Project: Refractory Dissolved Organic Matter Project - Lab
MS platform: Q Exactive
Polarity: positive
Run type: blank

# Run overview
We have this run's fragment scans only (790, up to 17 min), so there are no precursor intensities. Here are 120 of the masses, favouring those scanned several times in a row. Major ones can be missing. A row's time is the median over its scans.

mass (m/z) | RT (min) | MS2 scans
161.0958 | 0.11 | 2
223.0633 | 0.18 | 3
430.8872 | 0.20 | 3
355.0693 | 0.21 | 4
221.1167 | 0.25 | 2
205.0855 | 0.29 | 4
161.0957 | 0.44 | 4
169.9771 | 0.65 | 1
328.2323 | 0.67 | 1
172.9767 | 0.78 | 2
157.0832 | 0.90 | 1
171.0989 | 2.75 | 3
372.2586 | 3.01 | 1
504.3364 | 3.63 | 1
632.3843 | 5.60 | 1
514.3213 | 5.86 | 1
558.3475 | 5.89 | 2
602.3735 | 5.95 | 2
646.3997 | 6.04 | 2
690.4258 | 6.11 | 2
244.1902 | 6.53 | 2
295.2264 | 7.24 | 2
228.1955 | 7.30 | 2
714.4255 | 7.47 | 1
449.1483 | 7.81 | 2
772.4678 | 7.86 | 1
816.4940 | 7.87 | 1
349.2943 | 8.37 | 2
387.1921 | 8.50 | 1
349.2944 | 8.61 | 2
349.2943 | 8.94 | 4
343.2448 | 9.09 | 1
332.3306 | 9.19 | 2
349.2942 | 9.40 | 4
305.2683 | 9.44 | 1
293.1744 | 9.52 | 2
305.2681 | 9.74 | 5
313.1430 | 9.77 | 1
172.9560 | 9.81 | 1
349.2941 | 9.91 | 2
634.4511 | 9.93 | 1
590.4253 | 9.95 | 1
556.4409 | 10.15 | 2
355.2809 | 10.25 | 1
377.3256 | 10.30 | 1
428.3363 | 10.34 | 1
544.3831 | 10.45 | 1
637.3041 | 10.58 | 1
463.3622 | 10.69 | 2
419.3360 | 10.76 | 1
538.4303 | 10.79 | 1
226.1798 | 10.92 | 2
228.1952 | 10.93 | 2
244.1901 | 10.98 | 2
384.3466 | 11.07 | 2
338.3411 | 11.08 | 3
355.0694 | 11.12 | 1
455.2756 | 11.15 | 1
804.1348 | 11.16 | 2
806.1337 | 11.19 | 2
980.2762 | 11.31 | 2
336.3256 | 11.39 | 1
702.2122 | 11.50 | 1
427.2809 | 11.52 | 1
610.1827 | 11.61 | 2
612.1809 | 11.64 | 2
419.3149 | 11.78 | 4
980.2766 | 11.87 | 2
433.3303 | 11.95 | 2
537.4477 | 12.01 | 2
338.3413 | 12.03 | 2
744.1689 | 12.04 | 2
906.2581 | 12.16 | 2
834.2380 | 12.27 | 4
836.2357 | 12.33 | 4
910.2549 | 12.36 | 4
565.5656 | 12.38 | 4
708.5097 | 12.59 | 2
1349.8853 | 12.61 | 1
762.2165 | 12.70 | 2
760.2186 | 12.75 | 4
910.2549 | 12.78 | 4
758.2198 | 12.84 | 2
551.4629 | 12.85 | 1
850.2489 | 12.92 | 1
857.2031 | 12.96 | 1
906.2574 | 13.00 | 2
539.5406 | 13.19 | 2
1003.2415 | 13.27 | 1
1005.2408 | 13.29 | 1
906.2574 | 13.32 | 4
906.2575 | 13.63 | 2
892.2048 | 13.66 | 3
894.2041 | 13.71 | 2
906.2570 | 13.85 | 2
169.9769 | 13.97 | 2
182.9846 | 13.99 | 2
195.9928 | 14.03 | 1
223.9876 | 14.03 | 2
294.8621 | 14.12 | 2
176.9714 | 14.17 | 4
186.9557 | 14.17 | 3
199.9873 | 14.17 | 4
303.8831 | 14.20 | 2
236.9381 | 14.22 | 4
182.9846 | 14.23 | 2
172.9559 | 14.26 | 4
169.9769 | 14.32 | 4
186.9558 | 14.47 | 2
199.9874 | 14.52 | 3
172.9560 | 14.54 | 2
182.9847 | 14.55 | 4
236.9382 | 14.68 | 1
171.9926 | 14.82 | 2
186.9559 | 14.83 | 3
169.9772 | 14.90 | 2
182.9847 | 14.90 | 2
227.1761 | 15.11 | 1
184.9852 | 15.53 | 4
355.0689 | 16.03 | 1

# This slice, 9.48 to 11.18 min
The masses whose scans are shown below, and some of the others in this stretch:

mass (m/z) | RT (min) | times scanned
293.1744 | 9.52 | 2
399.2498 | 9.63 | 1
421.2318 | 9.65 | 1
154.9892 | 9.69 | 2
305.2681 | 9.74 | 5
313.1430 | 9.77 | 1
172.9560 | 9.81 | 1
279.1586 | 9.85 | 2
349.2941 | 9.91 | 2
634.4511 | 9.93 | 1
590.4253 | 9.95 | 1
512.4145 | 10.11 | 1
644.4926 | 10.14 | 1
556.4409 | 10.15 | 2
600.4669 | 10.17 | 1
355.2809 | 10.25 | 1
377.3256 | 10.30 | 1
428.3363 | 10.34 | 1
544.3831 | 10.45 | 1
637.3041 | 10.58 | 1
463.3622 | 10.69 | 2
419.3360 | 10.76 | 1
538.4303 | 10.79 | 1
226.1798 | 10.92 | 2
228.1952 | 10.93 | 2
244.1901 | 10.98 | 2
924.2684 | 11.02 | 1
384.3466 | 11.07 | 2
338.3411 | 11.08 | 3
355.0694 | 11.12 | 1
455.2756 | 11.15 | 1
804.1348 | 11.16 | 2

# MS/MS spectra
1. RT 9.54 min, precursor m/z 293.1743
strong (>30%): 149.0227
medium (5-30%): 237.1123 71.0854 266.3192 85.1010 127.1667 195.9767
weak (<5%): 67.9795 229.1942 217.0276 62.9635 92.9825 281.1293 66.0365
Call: Ion C17H25O4+, likely [M+H]+ of C17H24O4; structure open. Class: Benzene and substituted derivatives.
Structure candidates for C17H24O4 [M+H]+, most likely first: monoisononyl phthalate, CC(C)CCCCCCOC(=O)c1ccccc1C(=O)O, p=18%; 2-nonoxycarbonylbenzoic acid, CCCCCCCCCOC(=O)c1ccccc1C(=O)O, p=17%; not listed, p=65%
Peak formulas, by exact mass: m/z 71.0854 C5H11+; m/z 85.1010 C6H13+; m/z 149.0227 C8H5O3+

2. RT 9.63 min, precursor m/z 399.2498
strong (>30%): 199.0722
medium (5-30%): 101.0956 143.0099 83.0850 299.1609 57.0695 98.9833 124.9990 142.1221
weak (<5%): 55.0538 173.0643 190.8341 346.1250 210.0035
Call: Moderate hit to Tri(butoxyethyl)phosphate, CCCCOCCOP(=O)(OCCOCCCC)OCCOCCCC; C18H39O7P as [M+H]+. The formula is firmer than the structure.
Peak formulas, by exact mass: m/z 57.0695 C4H9+; m/z 83.0850 C6H11+; m/z 98.9833 H4O4P+; m/z 101.0956 C6H13O+; m/z 124.9990 C2H6O4P+; m/z 143.0099 C2H8O5P+; m/z 199.0722 C6H16O5P+; m/z 299.1609 C12H28O6P+

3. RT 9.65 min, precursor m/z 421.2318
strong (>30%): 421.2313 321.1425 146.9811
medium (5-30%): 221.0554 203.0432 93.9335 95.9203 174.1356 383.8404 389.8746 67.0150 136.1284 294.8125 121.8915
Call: Appears at about the same time as scan 2, and together they fit one molecule, C18H39O7P, as [M+H]+ there and [M+Na]+ here. Tentatively Tri(butoxyethyl)phosphate, CCCCOCCOP(=O)(OCCOCCCC)OCCOCCCC (C18H39O7P, [M+Na]+). Class: Organic phosphoric acids and derivatives. A better scan would help confirm this.
Structure candidates for C18H39O7P [M+Na]+, most likely first: Tri(butoxyethyl)phosphate, CCCCOCCOP(=O)(OCCOCCCC)OCCOCCCC, p=62%; not listed, p=38%
Peak formulas, by exact mass: m/z 67.0150 C2H4NaO+; m/z 146.9811 C2H5NaO4P+; m/z 203.0432 C6H13NaO4P+; m/z 321.1425 C12H27NaO6P+; m/z 421.2313 C18H39NaO7P+ precursor

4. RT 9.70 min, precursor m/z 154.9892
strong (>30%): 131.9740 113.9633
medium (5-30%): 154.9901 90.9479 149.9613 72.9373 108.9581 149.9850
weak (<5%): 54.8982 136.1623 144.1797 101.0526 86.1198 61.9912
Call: Likely inorganic or metal-containing ion.

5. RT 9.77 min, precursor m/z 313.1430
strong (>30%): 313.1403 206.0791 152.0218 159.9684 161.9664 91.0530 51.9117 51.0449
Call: Ion formula C19H21O4+; adduct and structure open. A better scan would help confirm this.

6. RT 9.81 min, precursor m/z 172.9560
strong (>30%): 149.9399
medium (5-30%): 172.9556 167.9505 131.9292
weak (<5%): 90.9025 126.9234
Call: Likely inorganic or metal-containing ion.

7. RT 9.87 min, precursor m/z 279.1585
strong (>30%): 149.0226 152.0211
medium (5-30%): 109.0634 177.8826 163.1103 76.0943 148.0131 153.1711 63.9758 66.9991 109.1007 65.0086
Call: Ion C16H23O4+, likely [M+H]+ of C16H22O4; structure open.

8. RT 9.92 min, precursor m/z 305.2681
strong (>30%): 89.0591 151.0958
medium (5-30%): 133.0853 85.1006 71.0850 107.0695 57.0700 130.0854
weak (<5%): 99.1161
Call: Likely 2-[2-(2-undecoxyethoxy)ethoxy]ethanol, CCCCCCCCCCCOCCOCCOCCO or a close isomer (C17H36O4, [M+H]+). Class: Organooxygen compounds.
Peak formulas, by exact mass: m/z 57.0700 C4H9+; m/z 71.0850 C5H11+; m/z 85.1006 C6H13+; m/z 107.0695 C4H11O3+; m/z 151.0958 C6H15O4+

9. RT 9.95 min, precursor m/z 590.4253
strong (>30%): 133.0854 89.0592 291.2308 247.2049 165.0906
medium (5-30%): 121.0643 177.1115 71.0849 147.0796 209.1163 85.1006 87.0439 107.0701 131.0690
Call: [M+NH4]+ of C31H56O9; a weak lead is CCCCCCCCCc1ccc(OCCOCCOCCOCCOCCOCCOCCOCCO)cc1 or something close to it. Class: Phenol ethers.
Structure candidates for C31H56O9 [M+NH4]+, most likely first: CCCCCCCCCc1ccc(OCCOCCOCCOCCOCCOCCOCCOCCO)cc1, p=30%; CCCCCCC(C)(C)c1ccc(OCCOCCOCCOCCOCCOCCOCCOCCO)cc1, p=20%; not listed, p=50%
Peak formulas, by exact mass: m/z 71.0849 C5H11+; m/z 85.1006 C6H13+; m/z 87.0439 C4H7O2+; m/z 107.0701 C4H11O3+; m/z 121.0643 C8H9O+; m/z 131.0690 C6H11O3+; m/z 147.0796 C10H11O+; m/z 165.0906 C10H13O2+; m/z 209.1163 C12H17O3+; m/z 247.2049 C17H27O+; m/z 291.2308 C19H31O2+

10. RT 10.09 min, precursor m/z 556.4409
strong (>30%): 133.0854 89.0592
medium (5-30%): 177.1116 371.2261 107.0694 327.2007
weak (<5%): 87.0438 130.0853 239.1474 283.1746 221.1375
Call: [M+NH4]+ of C28H58O9; a weak lead is Octaethylene glycol monododecyl ether, CCCCCCCCCCCCOCCOCCOCCOCCOCCOCCOCCOCCO or something close to it.
Peak formulas, by exact mass: m/z 87.0438 C4H7O2+; m/z 89.0592 C4H9O2+; m/z 107.0694 C4H11O3+; m/z 133.0854 C6H13O3+; m/z 177.1116 C8H17O4+; m/z 327.2007 C14H31O8+; m/z 371.2261 C16H35O9+

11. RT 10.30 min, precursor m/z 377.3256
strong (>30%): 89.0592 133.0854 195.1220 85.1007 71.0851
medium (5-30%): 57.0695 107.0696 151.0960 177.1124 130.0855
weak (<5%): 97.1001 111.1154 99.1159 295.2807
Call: [M+H]+ of C21H44O5; a weak lead is 2-[2-[2-(2-tridecoxyethoxy)ethoxy]ethoxy]ethanol, CCCCCCCCCCCCCOCCOCCOCCOCCO or something close to it. Class: Organooxygen compounds.
Peak formulas, by exact mass: m/z 57.0695 C4H9+; m/z 71.0851 C5H11+; m/z 85.1007 C6H13+; m/z 97.1001 C7H13+; m/z 107.0696 C4H11O3+; m/z 111.1154 C8H15+; m/z 151.0960 C6H15O4+; m/z 195.1220 C8H19O5+

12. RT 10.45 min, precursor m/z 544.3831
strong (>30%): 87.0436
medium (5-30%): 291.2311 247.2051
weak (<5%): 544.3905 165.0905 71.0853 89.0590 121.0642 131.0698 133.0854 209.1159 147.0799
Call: Tentatively CCCCCCCCCc1ccc(OCCOCCOCCOCCOCCOCCOC(C)=O)cc1 (C29H50O8, [M+NH4]+). Class: Phenol ethers.
Structure candidates for C29H50O8 [M+NH4]+, most likely first: CCCCCCCCCc1ccc(OCCOCCOCCOCCOCCOCCOC(C)=O)cc1, p=68%; CCCCCCCCCc1ccc(OCCOCCOCCOCCOCCOCCOCC=O)cc1, p=3%; not listed, p=29%
Peak formulas, by exact mass: m/z 87.0436 C4H7O2+; m/z 165.0905 C10H13O2+; m/z 247.2051 C17H27O+; m/z 291.2311 C19H31O2+

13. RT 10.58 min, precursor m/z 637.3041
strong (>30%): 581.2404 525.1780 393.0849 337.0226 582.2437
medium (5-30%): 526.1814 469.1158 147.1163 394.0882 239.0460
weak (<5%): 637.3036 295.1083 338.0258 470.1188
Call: Tentative composition C33H51O8P2+.
Structure candidates for C33H50O8P2 [M+H]+, most likely first: CC(C)(C)c1ccc(OP2(=O)OCC3(CO2)COP(=O)(Oc2ccc(C(C)(C)C)cc2C(C)(C)C)OC3)c(C(C)(C)C)c1, p=47%; not listed, p=53%
Peak formulas, by exact mass: m/z 147.1163 C11H15+; m/z 239.0460 C11H12O4P+; m/z 295.1083 C15H20O4P+; m/z 337.0226 C11H15O8P2+; m/z 393.0849 C15H23O8P2+; m/z 469.1158 C21H27O8P2+; m/z 525.1780 C25H35O8P2+; m/z 581.2404 C29H43O8P2+ loss of C4H8; m/z 637.3036 C33H51O8P2+ precursor

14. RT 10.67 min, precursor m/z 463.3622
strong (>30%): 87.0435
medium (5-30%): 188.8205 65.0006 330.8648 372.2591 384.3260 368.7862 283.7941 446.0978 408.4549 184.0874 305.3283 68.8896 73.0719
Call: Tentative composition C25H51O7+. A better scan would help confirm this.
Peak formulas, by exact mass: m/z 87.0435 C4H7O2+

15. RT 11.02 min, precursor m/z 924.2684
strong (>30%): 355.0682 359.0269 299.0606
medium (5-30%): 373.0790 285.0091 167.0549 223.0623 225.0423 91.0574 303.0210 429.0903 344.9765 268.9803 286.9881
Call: Likely siloxane background ion.

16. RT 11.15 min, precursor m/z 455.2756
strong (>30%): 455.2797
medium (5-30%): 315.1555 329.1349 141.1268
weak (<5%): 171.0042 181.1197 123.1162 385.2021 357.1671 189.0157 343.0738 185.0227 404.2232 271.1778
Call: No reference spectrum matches. Formula candidates: C21H44O8P+ 0.55; C26H40NaO5+ 0.10. Top candidate: [M+H]+ of C21H43O8P. If C21H44O8P+: assigned product ions: 357.1671 C14H30O8P+, 329.1349 C12H26O8P+, 315.1555 C12H28O7P+, 189.0157 C3H10O7P+, 171.0042 C3H8O6P+, 141.1268 C9H17O+, 123.1162 C9H15+.

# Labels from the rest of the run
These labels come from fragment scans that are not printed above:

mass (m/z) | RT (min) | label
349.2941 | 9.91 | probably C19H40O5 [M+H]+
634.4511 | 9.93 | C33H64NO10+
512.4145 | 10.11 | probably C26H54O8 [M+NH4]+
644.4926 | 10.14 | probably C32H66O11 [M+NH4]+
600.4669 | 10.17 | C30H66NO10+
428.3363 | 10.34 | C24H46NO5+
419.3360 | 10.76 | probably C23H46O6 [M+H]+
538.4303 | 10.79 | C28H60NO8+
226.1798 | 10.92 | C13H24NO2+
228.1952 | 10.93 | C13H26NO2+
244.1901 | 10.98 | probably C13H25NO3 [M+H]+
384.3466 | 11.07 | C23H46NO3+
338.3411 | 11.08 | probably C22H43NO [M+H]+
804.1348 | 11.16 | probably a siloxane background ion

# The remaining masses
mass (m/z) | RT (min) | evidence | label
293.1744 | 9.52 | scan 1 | probably C17H24O4 [M+H]+
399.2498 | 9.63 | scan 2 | tentatively Tri(butoxyethyl)phosphate or an isomer, C18H39O7P [M+H]+, usually a lab contaminant
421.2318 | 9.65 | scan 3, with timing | probably [M+Na]+ of the molecule that gives 399.2498 (tentatively Tri(butoxyethyl)phosphate or an isomer), usually a lab contaminant
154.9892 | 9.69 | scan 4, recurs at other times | probably an inorganic or metal-containing ion (perhaps background, or a peak's tail)
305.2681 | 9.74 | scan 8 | likely 2-[2-(2-undecoxyethoxy)ethoxy]ethanol or an isomer, C17H36O4 [M+H]+, usually a lab contaminant
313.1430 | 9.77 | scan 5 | probably C19H21O4+
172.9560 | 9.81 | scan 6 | probably an inorganic or metal-containing ion
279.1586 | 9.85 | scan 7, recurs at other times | probably C16H22O4 [M+H]+ (perhaps background, or a peak's tail)
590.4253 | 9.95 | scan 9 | tentatively CCCCCCCCCc1ccc(OCCOCCOCCOCCOCCOCCOCCOCCO)cc1 or an isomer, C31H56O9 [M+NH4]+, usually a lab contaminant
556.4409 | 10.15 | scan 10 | tentatively Octaethylene glycol monododecyl ether or an isomer, C28H58O9 [M+NH4]+, usually a lab contaminant
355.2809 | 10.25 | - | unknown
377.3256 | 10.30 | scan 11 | tentatively 2-[2-[2-(2-tridecoxyethoxy)ethoxy]ethoxy]ethanol or an isomer, C21H44O5 [M+H]+, usually a lab contaminant
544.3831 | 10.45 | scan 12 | tentatively CCCCCCCCCc1ccc(OCCOCCOCCOCCOCCOCCOC(C)=O)cc1, C29H50O8 [M+NH4]+, usually a lab contaminant
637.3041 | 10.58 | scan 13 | tentatively C33H51O8P2+
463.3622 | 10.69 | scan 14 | tentatively C25H51O7+
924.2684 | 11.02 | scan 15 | probably a siloxane background ion
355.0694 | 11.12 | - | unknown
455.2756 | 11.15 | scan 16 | unknown

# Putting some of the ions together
- At 9.63 min, 2 masses probably come from one molecule, tentatively Tri(butoxyethyl)phosphate or an isomer (C18H39O7P), usually a lab contaminant: 399.2498 [M+H]+ and 421.2318 [M+Na]+.